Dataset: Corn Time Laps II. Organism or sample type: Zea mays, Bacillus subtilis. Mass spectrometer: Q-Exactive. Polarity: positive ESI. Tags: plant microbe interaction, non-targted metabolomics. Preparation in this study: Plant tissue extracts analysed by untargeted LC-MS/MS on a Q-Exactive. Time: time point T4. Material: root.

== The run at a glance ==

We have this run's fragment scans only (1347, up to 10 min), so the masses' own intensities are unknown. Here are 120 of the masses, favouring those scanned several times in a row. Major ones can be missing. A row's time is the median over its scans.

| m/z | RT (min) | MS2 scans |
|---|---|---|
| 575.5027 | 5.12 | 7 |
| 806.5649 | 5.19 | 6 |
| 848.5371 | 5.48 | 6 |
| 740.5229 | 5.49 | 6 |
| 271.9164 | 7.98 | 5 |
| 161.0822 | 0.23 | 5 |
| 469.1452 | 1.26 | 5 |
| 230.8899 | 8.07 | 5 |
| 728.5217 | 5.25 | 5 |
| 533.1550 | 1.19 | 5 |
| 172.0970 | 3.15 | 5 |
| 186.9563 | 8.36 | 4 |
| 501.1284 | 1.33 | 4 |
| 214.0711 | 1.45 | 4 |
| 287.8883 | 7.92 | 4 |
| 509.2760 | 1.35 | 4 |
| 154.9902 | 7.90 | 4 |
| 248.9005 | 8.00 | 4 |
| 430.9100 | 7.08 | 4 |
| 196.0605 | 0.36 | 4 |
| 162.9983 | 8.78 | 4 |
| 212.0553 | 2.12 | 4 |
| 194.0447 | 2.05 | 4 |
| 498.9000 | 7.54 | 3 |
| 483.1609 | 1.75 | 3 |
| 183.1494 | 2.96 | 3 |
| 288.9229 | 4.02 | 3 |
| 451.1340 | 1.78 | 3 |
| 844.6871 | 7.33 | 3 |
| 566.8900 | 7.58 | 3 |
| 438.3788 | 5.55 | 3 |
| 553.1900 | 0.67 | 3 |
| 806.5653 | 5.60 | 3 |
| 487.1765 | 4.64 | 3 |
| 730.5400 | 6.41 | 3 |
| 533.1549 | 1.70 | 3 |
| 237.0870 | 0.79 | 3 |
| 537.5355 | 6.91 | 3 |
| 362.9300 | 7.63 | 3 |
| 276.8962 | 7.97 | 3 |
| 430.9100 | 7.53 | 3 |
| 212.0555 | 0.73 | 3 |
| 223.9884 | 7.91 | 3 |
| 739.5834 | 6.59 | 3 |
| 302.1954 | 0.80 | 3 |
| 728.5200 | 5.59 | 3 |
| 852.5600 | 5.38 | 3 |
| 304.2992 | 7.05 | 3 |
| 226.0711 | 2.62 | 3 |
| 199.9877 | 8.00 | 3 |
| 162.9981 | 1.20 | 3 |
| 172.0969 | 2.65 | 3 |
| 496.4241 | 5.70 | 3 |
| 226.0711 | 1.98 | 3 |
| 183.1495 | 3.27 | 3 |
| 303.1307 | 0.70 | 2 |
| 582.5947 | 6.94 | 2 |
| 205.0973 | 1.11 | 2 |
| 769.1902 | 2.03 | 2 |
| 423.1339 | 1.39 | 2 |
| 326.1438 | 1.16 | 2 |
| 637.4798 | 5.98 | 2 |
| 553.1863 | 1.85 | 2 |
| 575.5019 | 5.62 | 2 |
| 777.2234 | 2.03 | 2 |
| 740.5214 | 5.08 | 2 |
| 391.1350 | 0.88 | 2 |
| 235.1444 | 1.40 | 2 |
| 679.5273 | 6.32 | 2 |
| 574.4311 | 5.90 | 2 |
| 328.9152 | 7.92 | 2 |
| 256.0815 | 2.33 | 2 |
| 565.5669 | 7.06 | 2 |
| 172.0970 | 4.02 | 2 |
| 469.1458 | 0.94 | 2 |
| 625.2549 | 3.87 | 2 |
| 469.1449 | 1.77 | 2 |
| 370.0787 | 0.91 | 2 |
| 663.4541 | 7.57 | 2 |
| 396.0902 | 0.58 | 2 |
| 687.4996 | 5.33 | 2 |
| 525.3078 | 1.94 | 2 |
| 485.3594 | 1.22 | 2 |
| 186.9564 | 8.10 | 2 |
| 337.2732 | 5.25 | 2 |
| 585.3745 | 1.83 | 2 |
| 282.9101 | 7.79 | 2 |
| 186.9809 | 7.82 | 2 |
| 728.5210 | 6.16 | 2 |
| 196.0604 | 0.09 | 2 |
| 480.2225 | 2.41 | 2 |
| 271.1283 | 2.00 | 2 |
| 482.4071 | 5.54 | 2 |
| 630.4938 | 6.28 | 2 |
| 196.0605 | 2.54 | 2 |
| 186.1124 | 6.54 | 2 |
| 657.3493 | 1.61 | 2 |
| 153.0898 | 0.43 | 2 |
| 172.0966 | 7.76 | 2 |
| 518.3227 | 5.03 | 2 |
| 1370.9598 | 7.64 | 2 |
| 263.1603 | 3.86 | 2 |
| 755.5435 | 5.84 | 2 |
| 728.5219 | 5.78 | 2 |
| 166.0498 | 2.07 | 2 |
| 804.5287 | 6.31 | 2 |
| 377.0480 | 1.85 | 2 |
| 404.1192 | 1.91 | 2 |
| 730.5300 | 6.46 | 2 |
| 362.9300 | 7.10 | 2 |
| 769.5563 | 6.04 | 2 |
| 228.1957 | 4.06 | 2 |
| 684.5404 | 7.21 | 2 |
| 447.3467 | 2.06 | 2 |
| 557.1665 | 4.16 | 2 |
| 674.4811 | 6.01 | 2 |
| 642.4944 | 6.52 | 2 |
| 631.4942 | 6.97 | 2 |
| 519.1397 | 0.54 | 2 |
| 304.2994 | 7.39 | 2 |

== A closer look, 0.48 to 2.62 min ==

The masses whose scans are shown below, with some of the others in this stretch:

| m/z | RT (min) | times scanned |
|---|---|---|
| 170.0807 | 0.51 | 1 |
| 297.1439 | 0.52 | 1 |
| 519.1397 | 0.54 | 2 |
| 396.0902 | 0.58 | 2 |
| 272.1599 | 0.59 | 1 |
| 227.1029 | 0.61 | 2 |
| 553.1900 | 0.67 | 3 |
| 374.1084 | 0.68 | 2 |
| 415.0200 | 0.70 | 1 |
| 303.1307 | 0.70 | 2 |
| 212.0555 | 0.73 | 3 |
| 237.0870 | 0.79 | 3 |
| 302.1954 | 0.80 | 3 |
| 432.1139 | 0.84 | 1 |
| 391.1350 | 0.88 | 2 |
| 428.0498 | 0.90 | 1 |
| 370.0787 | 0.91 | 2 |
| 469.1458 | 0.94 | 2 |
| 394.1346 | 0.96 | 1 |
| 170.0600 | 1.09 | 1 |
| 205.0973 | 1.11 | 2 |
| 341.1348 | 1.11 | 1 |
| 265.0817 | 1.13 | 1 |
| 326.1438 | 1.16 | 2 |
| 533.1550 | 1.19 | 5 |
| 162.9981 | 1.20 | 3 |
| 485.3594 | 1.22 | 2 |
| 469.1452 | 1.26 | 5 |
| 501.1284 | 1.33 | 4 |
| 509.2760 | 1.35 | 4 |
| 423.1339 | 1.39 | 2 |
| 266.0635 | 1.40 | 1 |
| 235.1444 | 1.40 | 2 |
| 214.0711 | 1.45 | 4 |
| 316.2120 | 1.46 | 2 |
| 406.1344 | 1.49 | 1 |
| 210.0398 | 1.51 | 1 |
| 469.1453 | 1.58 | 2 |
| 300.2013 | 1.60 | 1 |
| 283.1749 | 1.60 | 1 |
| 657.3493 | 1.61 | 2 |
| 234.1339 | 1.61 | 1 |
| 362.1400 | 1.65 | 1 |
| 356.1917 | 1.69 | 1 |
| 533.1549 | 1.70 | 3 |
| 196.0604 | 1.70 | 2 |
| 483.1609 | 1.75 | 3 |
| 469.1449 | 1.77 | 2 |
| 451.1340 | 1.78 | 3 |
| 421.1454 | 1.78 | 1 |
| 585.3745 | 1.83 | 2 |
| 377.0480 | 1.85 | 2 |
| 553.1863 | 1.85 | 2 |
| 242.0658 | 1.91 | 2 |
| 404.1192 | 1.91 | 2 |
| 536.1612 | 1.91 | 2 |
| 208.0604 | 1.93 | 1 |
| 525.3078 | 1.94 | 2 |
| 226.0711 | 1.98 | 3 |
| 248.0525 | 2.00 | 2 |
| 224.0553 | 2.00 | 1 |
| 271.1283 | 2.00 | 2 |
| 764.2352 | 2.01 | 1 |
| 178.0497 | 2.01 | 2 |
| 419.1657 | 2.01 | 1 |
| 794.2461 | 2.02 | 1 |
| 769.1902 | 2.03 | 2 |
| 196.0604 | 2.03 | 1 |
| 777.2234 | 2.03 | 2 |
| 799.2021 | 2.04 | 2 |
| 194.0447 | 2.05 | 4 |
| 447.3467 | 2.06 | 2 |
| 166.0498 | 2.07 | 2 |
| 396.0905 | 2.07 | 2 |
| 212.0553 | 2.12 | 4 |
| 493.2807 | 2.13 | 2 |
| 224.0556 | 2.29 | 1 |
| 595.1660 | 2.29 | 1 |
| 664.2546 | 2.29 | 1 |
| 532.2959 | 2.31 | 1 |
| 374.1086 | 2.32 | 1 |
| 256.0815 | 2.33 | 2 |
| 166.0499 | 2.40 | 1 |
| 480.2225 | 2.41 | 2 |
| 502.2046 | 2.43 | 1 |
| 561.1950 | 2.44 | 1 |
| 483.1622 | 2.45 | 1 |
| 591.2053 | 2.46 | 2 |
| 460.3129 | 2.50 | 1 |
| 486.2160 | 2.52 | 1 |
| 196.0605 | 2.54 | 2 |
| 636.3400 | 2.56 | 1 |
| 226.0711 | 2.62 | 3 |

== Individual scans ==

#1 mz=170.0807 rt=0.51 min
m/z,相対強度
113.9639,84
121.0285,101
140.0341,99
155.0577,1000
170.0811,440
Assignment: C8H12NO3+; most likely C8H11NO3 as [M+H]+. No structure assigned.
Peaks:
  m/z 121.0285 C7H5O2+
  m/z 140.0341 C6H6NO3+ (C2H6 lost)
  m/z 155.0577 C7H9NO3+•
  m/z 170.0811 C8H12NO3+ (precursor)

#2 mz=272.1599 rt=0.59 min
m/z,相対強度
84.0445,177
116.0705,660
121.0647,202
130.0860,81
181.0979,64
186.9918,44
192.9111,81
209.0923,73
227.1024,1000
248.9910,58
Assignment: Best ion formula, uncertain: C12H22N3O4+. This scan alone may not settle the call.
Peaks:
  m/z 84.0445 C4H6NO+ (C8H16N2O3 lost)
  m/z 116.0705 C5H10NO2+ (C7H12N2O2 lost)
  m/z 121.0647 C8H9O+ (C4H13N3O3 lost)
  m/z 130.0860 C6H12NO2+ (C6H10N2O2 lost)
  m/z 181.0979 C9H13N2O2+ (C3H9NO2 lost)
  m/z 209.0923 C10H13N2O3+
  m/z 227.1024 C10H15N2O4+ (C2H7N lost)

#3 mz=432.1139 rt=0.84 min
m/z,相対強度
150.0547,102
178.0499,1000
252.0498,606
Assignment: The ion is C17H22NO12+. Likely class: Organooxygen compounds.
Peaks:
  m/z 150.0547 C8H8NO2+
  m/z 178.0499 C9H8NO3+
  m/z 252.0498 C11H10NO6+ (C6H12O6 lost)

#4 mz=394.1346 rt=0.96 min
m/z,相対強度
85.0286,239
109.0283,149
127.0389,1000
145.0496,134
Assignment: Best ion formula, uncertain: C15H24NO11+.
Peaks:
  m/z 85.0286 C4H5O2+
  m/z 109.0283 C6H5O2+
  m/z 127.0389 C6H7O3+
  m/z 145.0496 C6H9O4+

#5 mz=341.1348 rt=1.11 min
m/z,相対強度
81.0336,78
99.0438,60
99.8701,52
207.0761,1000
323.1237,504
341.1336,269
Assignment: The ion is C15H21N2O7+.
Peaks:
  m/z 81.0336 C5H5O+
  m/z 99.0438 C5H7O2+
  m/z 207.0761 C10H11N2O3+ (C5H10O4 lost)
  m/z 323.1237 C15H19N2O6+ (H2O lost)
  m/z 341.1336 C15H21N2O7+ (precursor)
Candidates for C15H20N2O7 [M+H]+, with the chance of each:
  Cc1cc2[nH]c(=O)c(=O)n(CC(O)C(O)C(O)CO)c2cc1CO (in silico), p=13%
  not listed, p=87%

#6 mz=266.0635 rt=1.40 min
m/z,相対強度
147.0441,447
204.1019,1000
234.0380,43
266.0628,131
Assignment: Best ion formula, uncertain: C10H13NNaO6+. Another ion of the same compound would help confirm this. Some main peaks are unassigned, so the spectrum may be mixed.

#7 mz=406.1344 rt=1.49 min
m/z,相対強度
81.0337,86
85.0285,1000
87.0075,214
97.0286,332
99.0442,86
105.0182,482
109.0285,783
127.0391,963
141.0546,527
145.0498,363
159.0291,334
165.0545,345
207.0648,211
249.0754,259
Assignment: C16H24NO11+; most likely C16H20O11 as [M+NH4]+. No structure assigned. Likely class: Organooxygen compounds.
Peaks:
  m/z 81.0337 C5H5O+
  m/z 85.0285 C4H5O2+
  m/z 87.0075 C3H3O3+
  m/z 97.0286 C5H5O2+
  m/z 99.0442 C5H7O2+
  m/z 105.0182 C3H5O4+
  m/z 109.0285 C6H5O2+
  m/z 127.0391 C6H7O3+
  m/z 141.0546 C7H9O3+
  m/z 145.0498 C6H9O4+
  m/z 159.0291 C6H7O5+
  m/z 165.0545 C9H9O3+
  m/z 207.0648 C11H11O4+ (C5H13NO7 lost)
  m/z 249.0754 C13H13O5+
Candidates for C16H20O11 [M+NH4]+, with the chance of each:
  COc1cc(OC2OC(COC(=O)CC(=O)O)C(O)C(O)C2O)ccc1O (in silico), p=13%
  not listed, p=87%

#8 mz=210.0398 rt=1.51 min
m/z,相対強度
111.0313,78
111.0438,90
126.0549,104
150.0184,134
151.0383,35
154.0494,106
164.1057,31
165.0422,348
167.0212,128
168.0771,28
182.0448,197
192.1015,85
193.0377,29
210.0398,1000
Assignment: The ion is C9H8NO5+.
Peaks:
  m/z 111.0313 C5H5NO2+•
  m/z 111.0438 C6H7O2+ (C3HNO3 lost)
  m/z 126.0549 C6H8NO2+ (C3O3 lost)
  m/z 150.0184 C7H4NO3+ (C2H4O2 lost)
  m/z 151.0383 C8H7O3+ (CHNO2 lost)
  m/z 154.0494 C7H8NO3+ (C2O2 lost)
  m/z 165.0422 C8H7NO3+•
  m/z 167.0212 C7H5NO4+•
  m/z 182.0448 C8H8NO4+ (CO lost)
  m/z 210.0398 C9H8NO5+ (precursor)

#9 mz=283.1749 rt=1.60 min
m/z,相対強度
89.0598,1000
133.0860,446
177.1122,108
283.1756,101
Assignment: Hexaethylene glycol, OCCOCCOCCOCCOCCOCCO; C12H26O7, [M+H]+. No standard was run. Likely class: Organooxygen compounds.
Peaks:
  m/z 89.0598 C4H9O2+ (C8H18O5 lost)
  m/z 133.0860 C6H13O3+ (C6H14O4 lost)
  m/z 177.1122 C8H17O4+ (C4H10O3 lost)
  m/z 283.1756 C12H27O7+ (precursor)
Candidates for C12H26O7 [M+H]+, with the chance of each:
  Hexaethylene glycol, OCCOCCOCCOCCOCCOCCO, p=94%
  not listed, p=6%

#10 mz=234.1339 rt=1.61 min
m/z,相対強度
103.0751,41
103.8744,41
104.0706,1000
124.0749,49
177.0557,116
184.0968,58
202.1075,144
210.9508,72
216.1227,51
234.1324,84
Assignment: Tentatively Methyl pantothenate, COC(=O)CCNC(=O)C(O)C(C)(C)CO (C10H19NO5, [M+H]+). Likely class: Carboxylic acids and derivatives.
Peaks:
  m/z 103.0751 C5H11O2+ (C5H9NO3 lost)
  m/z 104.0706 C4H10NO2+ (C6H10O3 lost)
  m/z 124.0749 C7H10NO+
  m/z 184.0968 C9H14NO3+
  m/z 202.1075 C9H16NO4+ (CH4O lost)
  m/z 216.1227 C10H18NO4+ (H2O lost)
  m/z 234.1324 C10H20NO5+ (precursor)
Candidates for C10H19NO5 [M+H]+, with the chance of each:
  Methyl pantothenate, COC(=O)CCNC(=O)C(O)C(C)(C)CO, p=60%
  not listed, p=40%

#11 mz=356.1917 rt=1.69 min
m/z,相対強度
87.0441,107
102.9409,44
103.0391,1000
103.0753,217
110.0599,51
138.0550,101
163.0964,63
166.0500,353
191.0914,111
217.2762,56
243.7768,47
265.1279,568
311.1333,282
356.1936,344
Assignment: The ion is C14H30NO9+. Likely class: Carboxylic acids and derivatives.
Peaks:
  m/z 87.0441 C4H7O2+
  m/z 103.0391 C4H7O3+
  m/z 103.0753 C5H11O2+
  m/z 163.0964 C7H15O4+ (C7H15NO5 lost)
  m/z 166.0500 C8H8NO3+
  m/z 191.0914 C8H15O5+ (C6H15NO4 lost)
  m/z 265.1279 C11H21O7+ (C3H9NO2 lost)
  m/z 311.1333 C12H23O9+ (C2H7N lost)
  m/z 356.1936 C14H30NO9+ (precursor)

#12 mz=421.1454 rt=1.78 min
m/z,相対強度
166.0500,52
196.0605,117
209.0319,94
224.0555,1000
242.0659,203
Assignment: C16H25N2O11+; most likely C16H21NO11 as [M+NH4]+. No structure assigned.
Peaks:
  m/z 166.0500 C8H8NO3+
  m/z 196.0605 C9H10NO4+
  m/z 224.0555 C10H10NO5+ (C6H15NO6 lost)
  m/z 242.0659 C10H12NO6+ (C6H13NO5 lost)

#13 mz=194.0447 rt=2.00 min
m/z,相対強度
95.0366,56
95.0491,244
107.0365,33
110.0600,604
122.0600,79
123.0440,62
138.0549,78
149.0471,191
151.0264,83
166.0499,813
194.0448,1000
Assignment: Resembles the [M+H]+ spectrum of Coixol (COc1ccc2[nH]c(=O)oc2c1, m/z 166.0499); the precursor differs by +CO. Ion C9H8NO4+, neutral C9H7NO4. The link is tentative.
Peaks:
  m/z 95.0491 C6H7O+ (C3HNO3 lost)
  m/z 110.0600 C6H8NO+ (C3O3 lost)
  m/z 122.0600 C7H8NO+ (C2O3 lost)
  m/z 123.0440 C7H7O2+ (C2HNO2 lost)
  m/z 138.0549 C7H8NO2+ (C2O2 lost)
  m/z 151.0264 C7H5NO3+•
  m/z 166.0499 C8H8NO3+ (CO lost)
  m/z 194.0448 C9H8NO4+ (precursor)

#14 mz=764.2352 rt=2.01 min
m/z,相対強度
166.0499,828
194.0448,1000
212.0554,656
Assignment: [2M+NH4]+ of C15H19NO10; a weak lead is DIMBOA + O-Hex, COc1ccc2c(c1)OC(OC1OC(CO)C(O)C(O)C1O)C(=O)N2O or something close to it. Another ion of the same compound would help confirm this.
Peaks:
  m/z 166.0499 C8H8NO3+
  m/z 194.0448 C9H8NO4+
  m/z 212.0554 C9H10NO5+

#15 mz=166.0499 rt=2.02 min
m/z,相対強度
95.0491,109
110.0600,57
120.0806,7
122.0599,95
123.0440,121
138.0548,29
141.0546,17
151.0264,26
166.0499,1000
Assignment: Level 3: C8H7NO3 | [M+H]+ | Coixol or isomer | COc1ccc2[nH]c(=O)oc2c1. (Organoheterocyclic compounds > Benzoxazoles).
Peaks:
  m/z 95.0491 C6H7O+ (C2HNO2 lost)
  m/z 110.0600 C6H8NO+ (C2O2 lost)
  m/z 122.0599 C7H8NO+ (CO2 lost)
  m/z 123.0440 C7H7O2+ (HNCO lost)
  m/z 138.0548 C7H8NO2+ (CO lost)
  m/z 151.0264 C7H5NO3+•
  m/z 166.0499 C8H8NO3+ (precursor)

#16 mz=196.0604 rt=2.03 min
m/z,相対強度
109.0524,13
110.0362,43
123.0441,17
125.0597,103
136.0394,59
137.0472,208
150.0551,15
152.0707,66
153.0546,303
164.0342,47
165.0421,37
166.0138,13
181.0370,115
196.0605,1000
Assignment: The ion is C9H10NO4+.
Peaks:
  m/z 110.0362 C6H6O2+•
  m/z 123.0441 C7H7O2+ (C2H3NO2 lost)
  m/z 125.0597 C7H9O2+ (C2HNO2 lost)
  m/z 136.0394 C7H6NO2+ (C2H4O2 lost)
  m/z 137.0472 C7H7NO2+•
  m/z 150.0551 C8H8NO2+ (CH2O2 lost)
  m/z 152.0707 C8H10NO2+ (CO2 lost)
  m/z 153.0546 C8H9O3+ (HNCO lost)
  m/z 164.0342 C8H6NO3+ (CH4O lost)
  m/z 165.0421 C8H7NO3+•
  m/z 166.0138 C7H4NO4+ (C2H6 lost)
  m/z 181.0370 C8H7NO4+•
  m/z 196.0605 C9H10NO4+ (precursor)

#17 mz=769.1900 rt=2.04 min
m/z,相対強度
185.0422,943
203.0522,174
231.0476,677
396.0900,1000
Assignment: Comes out with scan 14, and the two masses fit one molecule, C15H19NO10, as [2M+NH4]+ there and [2M+Na]+ here. The ion is then C30H38N2NaO20+.
Peaks:
  m/z 185.0422 C6H10NaO5+
  m/z 203.0522 C6H12NaO6+
  m/z 231.0476 C7H12NaO7+
  m/z 396.0900 C15H19NNaO10+

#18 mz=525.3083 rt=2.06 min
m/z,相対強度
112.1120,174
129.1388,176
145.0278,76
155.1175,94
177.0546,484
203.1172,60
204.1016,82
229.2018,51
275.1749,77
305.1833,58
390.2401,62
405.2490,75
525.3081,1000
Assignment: C29H41N4O5+; most likely C29H40N4O5 as [M+H]+. No structure assigned.
Peaks:
  m/z 112.1120 C7H14N+
  m/z 129.1388 C7H17N2+
  m/z 145.0278 C9H5O2+
  m/z 155.1175 C8H15N2O+
  m/z 177.0546 C10H9O3+
  m/z 203.1172 C12H15N2O+
  m/z 204.1016 C12H14NO2+
  m/z 229.2018 C11H25N4O+
  m/z 275.1749 C16H23N2O2+
  m/z 305.1833 C12H25N4O5+
  m/z 405.2490 C21H33N4O4+ (C8H8O lost)
  m/z 525.3081 C29H41N4O5+ (precursor)
Candidates for C29H40N4O5 [M+H]+, with the chance of each:
  COc1cc(C=CC(=O)N(CCCNCCCCNCCCN)C(=O)C=Cc2ccc(O)cc2)ccc1O, p=16%
  COc1cc(C=CC(=O)N2CCCCNCCCNC(c3ccc(O)cc3)CC(=O)NCCC2)ccc1O (in silico), p=9%
  not listed, p=75%

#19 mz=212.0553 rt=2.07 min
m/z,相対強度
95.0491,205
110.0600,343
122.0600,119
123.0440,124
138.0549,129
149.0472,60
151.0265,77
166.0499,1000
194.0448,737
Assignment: The ion is C9H10NO5+. Likely class: Benzoxazines.
Peaks:
  m/z 95.0491 C6H7O+ (C3H3NO4 lost)
  m/z 110.0600 C6H8NO+ (C3H2O4 lost)
  m/z 122.0600 C7H8NO+ (C2H2O4 lost)
  m/z 123.0440 C7H7O2+ (C2H3NO3 lost)
  m/z 138.0549 C7H8NO2+ (C2H2O3 lost)
  m/z 166.0499 C8H8NO3+ (CH2O2 lost)
  m/z 194.0448 C9H8NO4+ (H2O lost)

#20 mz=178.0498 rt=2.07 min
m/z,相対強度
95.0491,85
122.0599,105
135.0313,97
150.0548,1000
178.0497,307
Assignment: The ion is C9H8NO3+.
Peaks:
  m/z 95.0491 C6H7O+ (C3HNO2 lost)
  m/z 122.0599 C7H8NO+ (C2O2 lost)
  m/z 150.0548 C8H8NO2+ (CO lost)
  m/z 178.0497 C9H8NO3+ (precursor)

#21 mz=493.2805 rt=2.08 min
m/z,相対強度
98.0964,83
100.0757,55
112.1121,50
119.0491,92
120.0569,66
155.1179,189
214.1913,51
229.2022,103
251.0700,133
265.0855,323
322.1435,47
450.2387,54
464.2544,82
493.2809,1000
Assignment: The ion is C28H37N4O4+. Likely class: 2-arylbenzofuran flavonoids. May be an in-source fragment.
Peaks:
  m/z 98.0964 C6H12N+
  m/z 100.0757 C5H10NO+
  m/z 112.1121 C7H14N+
  m/z 119.0491 C8H7O+
  m/z 120.0569 C8H8O+•
  m/z 155.1179 C8H15N2O+
  m/z 214.1913 C11H24N3O+
  m/z 229.2022 C11H25N4O+
  m/z 251.0700 C16H11O3+
  m/z 265.0855 C17H13O3+
  m/z 322.1435 C20H20NO3+ (C8H17N3O lost)
  m/z 450.2387 C26H32N3O4+ (C2H5N lost)
  m/z 464.2544 C27H34N3O4+ (CH3N lost)
  m/z 493.2809 C28H37N4O4+ (precursor)

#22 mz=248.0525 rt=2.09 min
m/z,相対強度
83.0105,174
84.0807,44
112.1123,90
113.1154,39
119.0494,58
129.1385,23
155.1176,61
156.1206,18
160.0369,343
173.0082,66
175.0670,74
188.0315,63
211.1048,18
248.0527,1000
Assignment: Tentatively HDMBOA, COc1ccc2c(c1)OC(O)C(=O)N2OC (C10H11NO5, [M+Na]+). Another ion of the same compound would help confirm this.
Peaks:
  m/z 83.0105 C2H4NaO2+ (C8H7NO3 lost)
  m/z 119.0494 C8H7O+ (C2H4NNaO4 lost)
  m/z 160.0369 C7H7NNaO2+ (C3H4O3 lost)
  m/z 173.0082 C7H4NNaO3+•
  m/z 188.0315 C8H7NNaO3+ (C2H4O2 lost)
  m/z 248.0527 C10H11NNaO5+ (precursor)

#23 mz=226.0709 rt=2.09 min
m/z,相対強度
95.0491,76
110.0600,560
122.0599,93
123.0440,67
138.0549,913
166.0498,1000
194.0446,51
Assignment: Elutes with scan 22, and together they fit one molecule, C10H11NO5, as [M+Na]+ there and [M+H]+ here. That would make the ion C10H12NO5+.
Peaks:
  m/z 95.0491 C6H7O+ (C4H5NO4 lost)
  m/z 110.0600 C6H8NO+ (C4H4O4 lost)
  m/z 122.0599 C7H8NO+ (C3H4O4 lost)
  m/z 123.0440 C7H7O2+ (C3H5NO3 lost)
  m/z 138.0549 C7H8NO2+ (C3H4O3 lost)
  m/z 166.0498 C8H8NO3+ (C2H4O2 lost)
  m/z 194.0446 C9H8NO4+ (CH4O lost)

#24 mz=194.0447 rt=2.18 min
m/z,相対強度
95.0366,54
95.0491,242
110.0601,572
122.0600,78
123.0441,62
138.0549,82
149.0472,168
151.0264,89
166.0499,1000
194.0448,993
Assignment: The ion is C9H8NO4+.
Peaks:
  m/z 95.0491 C6H7O+ (C3HNO3 lost)
  m/z 110.0601 C6H8NO+ (C3O3 lost)
  m/z 122.0600 C7H8NO+ (C2O3 lost)
  m/z 123.0441 C7H7O2+ (C2HNO2 lost)
  m/z 138.0549 C7H8NO2+ (C2O2 lost)
  m/z 149.0472 C8H7NO2+•
  m/z 166.0499 C8H8NO3+ (CO lost)
  m/z 194.0448 C9H8NO4+ (precursor)

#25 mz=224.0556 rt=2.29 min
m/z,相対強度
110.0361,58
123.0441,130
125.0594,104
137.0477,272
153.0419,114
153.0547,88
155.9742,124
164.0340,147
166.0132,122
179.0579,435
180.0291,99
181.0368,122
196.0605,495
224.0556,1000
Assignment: The ion is C10H10NO5+.
Peaks:
  m/z 110.0361 C6H6O2+•
  m/z 123.0441 C7H7O2+ (C3H3NO3 lost)
  m/z 125.0594 C7H9O2+ (C3HNO3 lost)
  m/z 137.0477 C7H7NO2+•
  m/z 153.0419 C7H7NO3+•
  m/z 153.0547 C8H9O3+ (C2HNO2 lost)
  m/z 164.0340 C8H6NO3+ (C2H4O2 lost)
  m/z 166.0132 C7H4NO4+ (C3H6O lost)
  m/z 179.0579 C9H9NO3+•
  m/z 180.0291 C8H6NO4+ (C2H4O lost)
  m/z 181.0368 C8H7NO4+•
  m/z 196.0605 C9H10NO4+ (CO lost)
  m/z 224.0556 C10H10NO5+ (precursor)

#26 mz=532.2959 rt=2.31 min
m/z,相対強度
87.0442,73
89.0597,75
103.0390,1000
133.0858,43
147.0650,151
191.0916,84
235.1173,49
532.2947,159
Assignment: C22H46NO13+; most likely C22H42O13 as [M+NH4]+. No structure assigned. Likely class: Carboxylic acids and derivatives.
Peaks:
  m/z 87.0442 C4H7O2+
  m/z 89.0597 C4H9O2+
  m/z 103.0390 C4H7O3+
  m/z 133.0858 C6H13O3+
  m/z 147.0650 C6H11O4+
  m/z 191.0916 C8H15O5+
  m/z 235.1173 C10H19O6+
  m/z 532.2947 C22H46NO13+ (precursor)
Candidates for C22H42O13 [M+NH4]+, with the chance of each:
  COC(=O)CCOCCOCCOCCOCCOCCOCCOCCOCCOCC(=O)O, p=21%
  O=CCOCCOCCOCCOCCOCCOCCOCCOCCOCCOCC(=O)O, p=18%
  COC(=O)COCCOCCOCCOCCOCCOCCOCCOCCOCC(=O)OC, p=6%
  CC(=O)OCCOCCOCCOCCOCCOCCOCCOCCOCCOCC(=O)O, p=6%
  not listed, p=49%

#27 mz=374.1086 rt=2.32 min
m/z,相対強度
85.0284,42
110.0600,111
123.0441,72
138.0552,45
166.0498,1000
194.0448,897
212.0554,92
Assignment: Tentative: DIMBOA + O-Hex (C15H19NO10, [M+H]+), COc1ccc2c(c1)OC(OC1OC(CO)C(O)C(O)C1O)C(=O)N2O, or a close isomer. Class: Organic oxygen compounds / Organooxygen compounds.
Peaks:
  m/z 85.0284 C4H5O2+
  m/z 110.0600 C6H8NO+
  m/z 138.0552 C7H8NO2+
  m/z 166.0498 C8H8NO3+
  m/z 194.0448 C9H8NO4+ (C6H12O6 lost)
  m/z 212.0554 C9H10NO5+ (C6H10O5 lost)

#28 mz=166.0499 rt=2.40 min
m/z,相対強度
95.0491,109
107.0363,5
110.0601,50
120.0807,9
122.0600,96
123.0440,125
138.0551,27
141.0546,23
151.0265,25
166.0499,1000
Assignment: [M+H]+ of C8H7NO3. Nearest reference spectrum Coixol, COc1ccc2[nH]c(=O)oc2c1; the fit is partial, so an isomer is as likely. Belongs to Organoheterocyclic compounds > Benzoxazoles.
Peaks:
  m/z 95.0491 C6H7O+ (C2HNO2 lost)
  m/z 110.0601 C6H8NO+ (C2O2 lost)
  m/z 122.0600 C7H8NO+ (CO2 lost)
  m/z 123.0440 C7H7O2+ (HNCO lost)
  m/z 138.0551 C7H8NO2+ (CO lost)
  m/z 151.0265 C7H5NO3+•
  m/z 166.0499 C8H8NO3+ (precursor)

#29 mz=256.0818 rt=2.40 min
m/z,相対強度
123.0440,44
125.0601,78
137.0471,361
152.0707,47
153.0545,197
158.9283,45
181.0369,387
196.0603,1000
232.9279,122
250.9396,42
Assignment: C11H14NO6+; most likely C11H13NO6 as [M+H]+. No structure assigned.
Peaks:
  m/z 123.0440 C7H7O2+ (C4H7NO4 lost)
  m/z 125.0601 C7H9O2+ (C4H5NO4 lost)
  m/z 137.0471 C7H7NO2+•
  m/z 152.0707 C8H10NO2+ (C3H4O4 lost)
  m/z 153.0545 C8H9O3+ (C3H5NO3 lost)
  m/z 181.0369 C8H7NO4+•
  m/z 196.0603 C9H10NO4+ (C2H4O2 lost)

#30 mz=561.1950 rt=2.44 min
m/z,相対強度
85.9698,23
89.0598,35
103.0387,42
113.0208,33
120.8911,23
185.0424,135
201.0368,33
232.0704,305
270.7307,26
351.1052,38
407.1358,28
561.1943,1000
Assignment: C26H34NaO12+; most likely C26H34O12 as [M+Na]+. No structure assigned.
Peaks:
  m/z 89.0598 C4H9O2+
  m/z 103.0387 C4H7O3+
  m/z 113.0208 C3H6NaO3+
  m/z 185.0424 C6H10NaO5+
  m/z 201.0368 C6H10NaO6+
  m/z 232.0704 C11H13NaO4+•
  m/z 351.1052 C15H20NaO8+
  m/z 407.1358 C20H23O9+ (C6H11NaO3 lost)
  m/z 561.1943 C26H34NaO12+ (precursor)

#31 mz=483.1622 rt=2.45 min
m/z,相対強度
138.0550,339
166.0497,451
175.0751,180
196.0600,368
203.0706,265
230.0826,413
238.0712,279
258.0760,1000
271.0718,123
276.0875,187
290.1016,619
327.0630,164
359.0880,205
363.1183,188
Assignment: Best ion formula, uncertain: C21H27N2O11+.
Peaks:
  m/z 138.0550 C7H8NO2+
  m/z 166.0497 C8H8NO3+
  m/z 175.0751 C11H11O2+
  m/z 196.0600 C9H10NO4+
  m/z 203.0706 C12H11O3+
  m/z 230.0826 C16H10N2+•
  m/z 238.0712 C11H12NO5+
  m/z 258.0760 C14H12NO4+
  m/z 271.0718 C14H11N2O4+
  m/z 276.0875 C14H14NO5+
  m/z 290.1016 C15H16NO5+ (C6H11NO6 lost)
  m/z 363.1183 C17H19N2O7+ (C4H8O4 lost)

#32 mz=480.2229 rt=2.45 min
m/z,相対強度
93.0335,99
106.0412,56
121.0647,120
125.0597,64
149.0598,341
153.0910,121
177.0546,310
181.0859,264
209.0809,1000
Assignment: C24H34NO9+; most likely C24H30O9 as [M+NH4]+. No structure assigned.
Peaks:
  m/z 93.0335 C6H5O+
  m/z 121.0647 C8H9O+
  m/z 125.0597 C7H9O2+
  m/z 149.0598 C9H9O2+
  m/z 153.0910 C9H13O2+
  m/z 177.0546 C10H9O3+
  m/z 181.0859 C10H13O3+
  m/z 209.0809 C11H13O4+

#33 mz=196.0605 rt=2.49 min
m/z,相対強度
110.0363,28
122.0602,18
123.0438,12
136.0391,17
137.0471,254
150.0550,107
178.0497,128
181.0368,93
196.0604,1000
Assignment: The ion is C9H10NO4+.
Peaks:
  m/z 110.0363 C6H6O2+•
  m/z 122.0602 C7H8NO+ (C2H2O3 lost)
  m/z 123.0438 C7H7O2+ (C2H3NO2 lost)
  m/z 136.0391 C7H6NO2+ (C2H4O2 lost)
  m/z 137.0471 C7H7NO2+•
  m/z 150.0550 C8H8NO2+ (CH2O2 lost)
  m/z 178.0497 C9H8NO3+ (H2O lost)
  m/z 181.0368 C8H7NO4+•
  m/z 196.0604 C9H10NO4+ (precursor)

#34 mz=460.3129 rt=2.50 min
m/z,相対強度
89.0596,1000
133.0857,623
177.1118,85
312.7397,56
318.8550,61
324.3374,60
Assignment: C20H46NO10+; most likely C20H42O10 as [M+NH4]+. No structure assigned. Likely class: Organooxygen compounds.
Peaks:
  m/z 89.0596 C4H9O2+
  m/z 133.0857 C6H13O3+
  m/z 177.1118 C8H17O4+
Candidates for C20H42O10 [M+NH4]+, with the chance of each:
  OCCOCCOCCOCCOCCCCOCCOCCOCCOCCO, p=48%
  PEG-10EO, CCOCCOCCOCCOCCOCCOCCOCCOCCOCCO, p=8%
  not listed, p=44%

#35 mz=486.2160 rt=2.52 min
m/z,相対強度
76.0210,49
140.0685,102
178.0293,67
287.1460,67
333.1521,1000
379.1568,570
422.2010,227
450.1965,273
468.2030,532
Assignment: Best ion formula, uncertain: C23H36NO8S+.
Peaks:
  m/z 76.0210 C2H6NS+
  m/z 287.1460 C18H23OS+ (C5H13NO7 lost)
  m/z 333.1521 C19H25O3S+ (C4H11NO5 lost)
  m/z 379.1568 C20H27O5S+ (C3H9NO3 lost)
  m/z 422.2010 C22H32NO5S+ (CH2O2 + H2O lost)
  m/z 450.1965 C23H32NO6S+ (2 H2O lost)
  m/z 468.2030 C23H34NO7S+ (H2O lost)

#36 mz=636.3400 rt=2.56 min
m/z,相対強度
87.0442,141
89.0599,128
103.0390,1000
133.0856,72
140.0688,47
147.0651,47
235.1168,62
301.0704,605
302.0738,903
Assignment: Fragments with one fitting formula: 103.0390 C4H7O3+, 89.0599 C4H9O2+, 87.0442 C4H7O2+. Ranked ion formulas (unconfirmed): C33H50NO11+, score 0.14.

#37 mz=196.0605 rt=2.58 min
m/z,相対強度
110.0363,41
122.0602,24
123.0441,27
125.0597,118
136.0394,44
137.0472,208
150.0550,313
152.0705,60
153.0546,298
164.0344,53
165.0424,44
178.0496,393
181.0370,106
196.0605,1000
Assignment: C9H10NO4+; most likely C9H9NO4 as [M+H]+. No structure assigned.
Peaks:
  m/z 110.0363 C6H6O2+•
  m/z 122.0602 C7H8NO+ (C2H2O3 lost)
  m/z 123.0441 C7H7O2+ (C2H3NO2 lost)
  m/z 125.0597 C7H9O2+ (C2HNO2 lost)
  m/z 136.0394 C7H6NO2+ (C2H4O2 lost)
  m/z 137.0472 C7H7NO2+•
  m/z 150.0550 C8H8NO2+ (CH2O2 lost)
  m/z 152.0705 C8H10NO2+ (CO2 lost)
  m/z 153.0546 C8H9O3+ (HNCO lost)
  m/z 164.0344 C8H6NO3+ (CH4O lost)
  m/z 165.0424 C8H7NO3+•
  m/z 178.0496 C9H8NO3+ (H2O lost)
  m/z 181.0370 C8H7NO4+•
  m/z 196.0605 C9H10NO4+ (precursor)
Candidates for C9H9NO4 [M+H]+, with the chance of each:
  5,6-dimethoxy-1H-2,1-benzoxazol-3-one, COc1cc2[nH]oc(=O)c2cc1OC, p=17%
  5,6-dimethoxy-3H-1,3-benzoxazol-2-one, COc1cc2[nH]c(=O)oc2cc1OC, p=10%
  2-Hydroxy-6,7-dimethoxybenzoxazole, COc1ccc2[nH]c(=O)oc2c1OC, p=8%
  not listed, p=65%

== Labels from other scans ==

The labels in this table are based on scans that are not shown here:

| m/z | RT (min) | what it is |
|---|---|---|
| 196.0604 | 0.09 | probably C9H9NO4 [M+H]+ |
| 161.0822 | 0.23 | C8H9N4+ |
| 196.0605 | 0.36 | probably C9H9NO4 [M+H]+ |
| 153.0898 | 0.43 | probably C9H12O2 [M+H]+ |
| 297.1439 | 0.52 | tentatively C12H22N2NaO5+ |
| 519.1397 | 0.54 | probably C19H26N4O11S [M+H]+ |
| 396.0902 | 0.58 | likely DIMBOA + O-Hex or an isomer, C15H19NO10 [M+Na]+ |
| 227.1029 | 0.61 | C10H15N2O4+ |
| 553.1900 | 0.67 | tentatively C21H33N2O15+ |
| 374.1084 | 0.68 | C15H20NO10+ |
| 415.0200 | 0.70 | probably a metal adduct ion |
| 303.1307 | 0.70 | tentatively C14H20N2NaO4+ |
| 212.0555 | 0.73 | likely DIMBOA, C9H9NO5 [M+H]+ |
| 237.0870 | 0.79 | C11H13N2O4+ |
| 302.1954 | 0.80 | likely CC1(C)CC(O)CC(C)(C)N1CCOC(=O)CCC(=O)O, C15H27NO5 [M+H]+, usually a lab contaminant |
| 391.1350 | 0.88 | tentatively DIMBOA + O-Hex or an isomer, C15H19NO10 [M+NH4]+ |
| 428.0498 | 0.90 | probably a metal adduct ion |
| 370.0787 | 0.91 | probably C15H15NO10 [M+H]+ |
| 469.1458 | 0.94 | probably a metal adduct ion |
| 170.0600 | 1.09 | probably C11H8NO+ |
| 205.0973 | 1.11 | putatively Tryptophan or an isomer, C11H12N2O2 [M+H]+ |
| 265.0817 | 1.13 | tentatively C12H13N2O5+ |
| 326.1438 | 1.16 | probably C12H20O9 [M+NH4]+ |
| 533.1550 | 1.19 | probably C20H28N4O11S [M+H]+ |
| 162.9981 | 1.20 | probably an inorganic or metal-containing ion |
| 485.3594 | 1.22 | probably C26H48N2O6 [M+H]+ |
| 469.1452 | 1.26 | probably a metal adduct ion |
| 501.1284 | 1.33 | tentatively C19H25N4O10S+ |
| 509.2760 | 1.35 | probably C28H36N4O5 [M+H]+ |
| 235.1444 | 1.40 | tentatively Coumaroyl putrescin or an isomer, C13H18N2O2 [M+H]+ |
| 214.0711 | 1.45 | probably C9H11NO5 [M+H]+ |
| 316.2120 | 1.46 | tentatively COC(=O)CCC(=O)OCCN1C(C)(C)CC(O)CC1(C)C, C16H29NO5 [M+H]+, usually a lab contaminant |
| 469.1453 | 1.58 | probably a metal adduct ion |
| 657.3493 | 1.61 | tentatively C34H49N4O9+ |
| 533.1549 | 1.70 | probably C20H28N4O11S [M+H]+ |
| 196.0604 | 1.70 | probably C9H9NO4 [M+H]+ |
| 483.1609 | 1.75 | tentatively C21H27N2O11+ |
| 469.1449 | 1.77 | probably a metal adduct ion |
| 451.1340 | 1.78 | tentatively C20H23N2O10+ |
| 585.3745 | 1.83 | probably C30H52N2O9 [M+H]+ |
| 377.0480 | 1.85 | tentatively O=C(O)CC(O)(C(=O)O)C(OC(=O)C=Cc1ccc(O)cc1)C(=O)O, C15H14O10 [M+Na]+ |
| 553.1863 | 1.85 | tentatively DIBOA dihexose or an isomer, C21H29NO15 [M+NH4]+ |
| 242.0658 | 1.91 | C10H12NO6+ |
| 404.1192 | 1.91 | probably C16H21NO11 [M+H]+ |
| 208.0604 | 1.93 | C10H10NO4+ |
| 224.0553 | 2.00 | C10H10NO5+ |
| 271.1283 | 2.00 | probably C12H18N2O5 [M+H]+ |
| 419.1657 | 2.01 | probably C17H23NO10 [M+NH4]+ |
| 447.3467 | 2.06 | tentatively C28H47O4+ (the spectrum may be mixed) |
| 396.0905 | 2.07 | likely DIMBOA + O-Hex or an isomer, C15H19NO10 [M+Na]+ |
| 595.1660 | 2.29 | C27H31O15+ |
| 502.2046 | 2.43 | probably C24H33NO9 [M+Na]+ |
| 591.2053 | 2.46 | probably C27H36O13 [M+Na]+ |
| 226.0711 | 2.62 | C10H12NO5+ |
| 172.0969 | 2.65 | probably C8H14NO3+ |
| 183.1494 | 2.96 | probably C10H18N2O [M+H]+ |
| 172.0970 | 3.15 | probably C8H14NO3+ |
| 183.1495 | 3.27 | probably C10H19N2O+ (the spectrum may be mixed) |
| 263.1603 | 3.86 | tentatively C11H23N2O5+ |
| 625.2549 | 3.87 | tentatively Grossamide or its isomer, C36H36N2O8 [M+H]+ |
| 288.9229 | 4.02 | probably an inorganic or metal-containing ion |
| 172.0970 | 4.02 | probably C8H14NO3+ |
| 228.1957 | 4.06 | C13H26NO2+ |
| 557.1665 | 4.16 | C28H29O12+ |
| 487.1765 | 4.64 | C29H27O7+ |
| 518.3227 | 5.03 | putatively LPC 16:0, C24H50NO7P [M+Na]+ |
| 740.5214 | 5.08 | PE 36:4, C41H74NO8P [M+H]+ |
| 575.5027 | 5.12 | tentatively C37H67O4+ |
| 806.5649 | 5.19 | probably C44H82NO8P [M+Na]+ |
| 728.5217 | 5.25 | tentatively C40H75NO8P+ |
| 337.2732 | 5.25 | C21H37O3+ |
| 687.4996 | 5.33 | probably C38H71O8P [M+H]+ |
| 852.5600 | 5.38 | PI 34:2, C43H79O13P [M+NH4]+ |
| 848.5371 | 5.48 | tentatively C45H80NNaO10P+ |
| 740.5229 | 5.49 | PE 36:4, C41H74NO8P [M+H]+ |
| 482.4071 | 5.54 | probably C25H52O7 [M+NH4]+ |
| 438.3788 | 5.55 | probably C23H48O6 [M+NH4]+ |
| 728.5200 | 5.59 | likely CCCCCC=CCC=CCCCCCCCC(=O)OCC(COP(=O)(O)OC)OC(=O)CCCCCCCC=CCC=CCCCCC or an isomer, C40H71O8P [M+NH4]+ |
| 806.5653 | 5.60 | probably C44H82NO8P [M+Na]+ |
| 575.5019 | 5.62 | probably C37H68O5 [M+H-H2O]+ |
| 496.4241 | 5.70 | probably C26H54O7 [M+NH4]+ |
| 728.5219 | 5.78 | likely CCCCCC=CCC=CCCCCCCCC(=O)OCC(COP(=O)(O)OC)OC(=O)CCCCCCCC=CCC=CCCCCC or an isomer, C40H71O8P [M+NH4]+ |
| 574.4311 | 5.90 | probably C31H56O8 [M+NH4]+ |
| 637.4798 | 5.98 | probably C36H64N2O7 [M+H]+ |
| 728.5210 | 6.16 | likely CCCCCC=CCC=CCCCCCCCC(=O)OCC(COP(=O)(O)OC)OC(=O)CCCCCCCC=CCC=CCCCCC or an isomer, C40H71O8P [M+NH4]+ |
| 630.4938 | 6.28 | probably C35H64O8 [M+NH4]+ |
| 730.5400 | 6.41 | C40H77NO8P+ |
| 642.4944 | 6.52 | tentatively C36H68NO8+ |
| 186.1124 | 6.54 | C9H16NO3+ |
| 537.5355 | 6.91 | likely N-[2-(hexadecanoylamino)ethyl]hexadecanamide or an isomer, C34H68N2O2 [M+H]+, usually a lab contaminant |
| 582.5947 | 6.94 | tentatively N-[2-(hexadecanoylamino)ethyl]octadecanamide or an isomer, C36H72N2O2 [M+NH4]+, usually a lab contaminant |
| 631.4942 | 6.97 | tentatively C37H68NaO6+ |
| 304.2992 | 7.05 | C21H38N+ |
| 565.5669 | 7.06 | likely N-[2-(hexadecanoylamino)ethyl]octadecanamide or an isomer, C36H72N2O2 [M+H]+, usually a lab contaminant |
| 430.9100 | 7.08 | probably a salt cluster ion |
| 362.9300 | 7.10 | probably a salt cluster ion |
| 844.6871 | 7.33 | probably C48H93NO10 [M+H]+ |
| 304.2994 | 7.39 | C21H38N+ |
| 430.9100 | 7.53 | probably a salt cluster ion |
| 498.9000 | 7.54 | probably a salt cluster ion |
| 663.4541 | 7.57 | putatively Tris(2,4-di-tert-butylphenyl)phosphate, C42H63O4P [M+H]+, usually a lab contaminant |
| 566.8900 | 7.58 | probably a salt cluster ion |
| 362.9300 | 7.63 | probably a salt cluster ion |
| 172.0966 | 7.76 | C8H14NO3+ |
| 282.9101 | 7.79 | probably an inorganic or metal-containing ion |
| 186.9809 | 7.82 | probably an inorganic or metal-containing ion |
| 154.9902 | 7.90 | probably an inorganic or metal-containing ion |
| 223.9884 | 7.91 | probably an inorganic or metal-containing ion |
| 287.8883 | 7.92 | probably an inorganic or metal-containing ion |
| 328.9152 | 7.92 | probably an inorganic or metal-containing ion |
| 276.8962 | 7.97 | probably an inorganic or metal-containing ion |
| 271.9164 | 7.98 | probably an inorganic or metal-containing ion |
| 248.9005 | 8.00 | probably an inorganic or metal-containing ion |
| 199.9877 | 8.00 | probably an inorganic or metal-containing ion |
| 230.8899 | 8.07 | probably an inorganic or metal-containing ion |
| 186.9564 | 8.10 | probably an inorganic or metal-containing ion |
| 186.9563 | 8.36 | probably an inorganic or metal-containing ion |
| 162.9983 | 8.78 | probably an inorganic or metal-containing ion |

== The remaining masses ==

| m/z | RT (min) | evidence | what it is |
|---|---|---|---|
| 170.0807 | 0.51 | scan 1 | probably C8H11NO3 [M+H]+ |
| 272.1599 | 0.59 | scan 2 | tentatively C12H22N3O4+ |
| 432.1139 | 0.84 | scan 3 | C17H22NO12+ |
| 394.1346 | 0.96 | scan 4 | tentatively C15H24NO11+ |
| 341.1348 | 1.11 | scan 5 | C15H21N2O7+ |
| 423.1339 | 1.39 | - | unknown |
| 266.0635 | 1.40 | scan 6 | tentatively C10H13NNaO6+ (the spectrum may be mixed) |
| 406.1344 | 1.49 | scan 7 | probably C16H20O11 [M+NH4]+ |
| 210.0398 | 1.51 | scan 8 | C9H8NO5+ |
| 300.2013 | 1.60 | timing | probably [M+NH4]+ of the molecule that gives 283.1749 (Hexaethylene glycol), usually a lab contaminant |
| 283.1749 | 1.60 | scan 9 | Hexaethylene glycol, C12H26O7 [M+H]+, usually a lab contaminant |
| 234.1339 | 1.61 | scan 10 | tentatively Methyl pantothenate, C10H19NO5 [M+H]+ |
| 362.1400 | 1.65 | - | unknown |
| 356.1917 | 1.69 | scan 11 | C14H30NO9+ |
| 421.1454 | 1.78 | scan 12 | probably C16H21NO11 [M+NH4]+ |
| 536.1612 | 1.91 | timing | probably [M+H]+ of the molecule that gives 553.1863 (tentatively DIBOA dihexose or an isomer) |
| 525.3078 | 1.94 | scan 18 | probably C29H40N4O5 [M+H]+ |
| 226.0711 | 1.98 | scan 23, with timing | probably [M+H]+ of the molecule that gives 248.0525 (tentatively HDMBOA) |
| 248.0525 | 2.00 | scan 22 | tentatively HDMBOA, C10H11NO5 [M+Na]+ |
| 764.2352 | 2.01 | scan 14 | tentatively DIMBOA + O-Hex or an isomer, C15H19NO10 [2M+NH4]+ |
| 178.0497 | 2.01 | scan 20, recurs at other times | C9H8NO3+ (perhaps background, or a peak's tail) |
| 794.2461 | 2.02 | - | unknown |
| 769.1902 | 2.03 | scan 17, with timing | probably [2M+Na]+ of the molecule that gives 396.0905 (likely DIMBOA + O-Hex or an isomer) |
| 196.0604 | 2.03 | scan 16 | C9H10NO4+ |
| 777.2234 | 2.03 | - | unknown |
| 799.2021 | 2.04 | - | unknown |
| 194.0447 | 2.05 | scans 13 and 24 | probably C9H7NO4 [M+H]+ |
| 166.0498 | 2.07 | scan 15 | tentatively Coixol or an isomer, C8H7NO3 [M+H]+ |
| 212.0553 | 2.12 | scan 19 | C9H10NO5+ |
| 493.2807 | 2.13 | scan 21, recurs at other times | C28H37N4O4+ (perhaps background, or a peak's tail) |
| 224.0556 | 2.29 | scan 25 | C10H10NO5+ |
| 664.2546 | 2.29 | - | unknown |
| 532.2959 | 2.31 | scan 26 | probably C22H42O13 [M+NH4]+ |
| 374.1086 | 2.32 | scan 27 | tentatively DIMBOA + O-Hex or an isomer, C15H19NO10 [M+H]+ |
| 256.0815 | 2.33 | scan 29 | probably C11H13NO6 [M+H]+ |
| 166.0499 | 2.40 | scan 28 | tentatively Coixol or an isomer, C8H7NO3 [M+H]+ |
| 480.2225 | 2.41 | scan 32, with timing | probably [M+H]+ of the molecule that gives 502.2046 (C24H33NO9) |
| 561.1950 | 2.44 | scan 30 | probably C26H34O12 [M+Na]+ |
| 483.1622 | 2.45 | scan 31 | tentatively C21H27N2O11+ |
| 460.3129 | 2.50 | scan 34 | probably C20H42O10 [M+NH4]+ |
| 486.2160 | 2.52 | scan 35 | tentatively C23H36NO8S+ |
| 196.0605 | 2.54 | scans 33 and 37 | probably C9H9NO4 [M+H]+ |
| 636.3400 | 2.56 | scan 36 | unknown |
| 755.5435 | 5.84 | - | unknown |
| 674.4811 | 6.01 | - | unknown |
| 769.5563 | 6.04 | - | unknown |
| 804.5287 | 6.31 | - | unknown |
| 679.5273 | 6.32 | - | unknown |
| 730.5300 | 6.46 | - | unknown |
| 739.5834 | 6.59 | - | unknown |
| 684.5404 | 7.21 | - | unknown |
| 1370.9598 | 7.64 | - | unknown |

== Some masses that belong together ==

- At 1.60 min, 2 masses probably come from one molecule, Hexaethylene glycol (C12H26O7), usually a lab contaminant: 283.1749 [M+H]+ and 300.2013 [M+NH4]+.
- At 1.85 min, 2 masses probably come from one molecule, tentatively DIBOA dihexose or an isomer (C21H29NO15): 553.1863 [M+NH4]+ and 536.1612 [M+H]+.
- At 2.00 min, 2 masses probably come from one molecule, tentatively HDMBOA (C10H11NO5): 248.0525 [M+Na]+ and 226.0711 [M+H]+.
- At 2.07 min, 2 masses probably come from one molecule, likely DIMBOA + O-Hex or an isomer (C15H19NO10): 396.0905 [M+Na]+ and 769.1902 [2M+Na]+.
- At 2.43 min, 2 masses probably come from one molecule, C24H33NO9: 502.2046 [M+Na]+ and 480.2225 [M+H]+.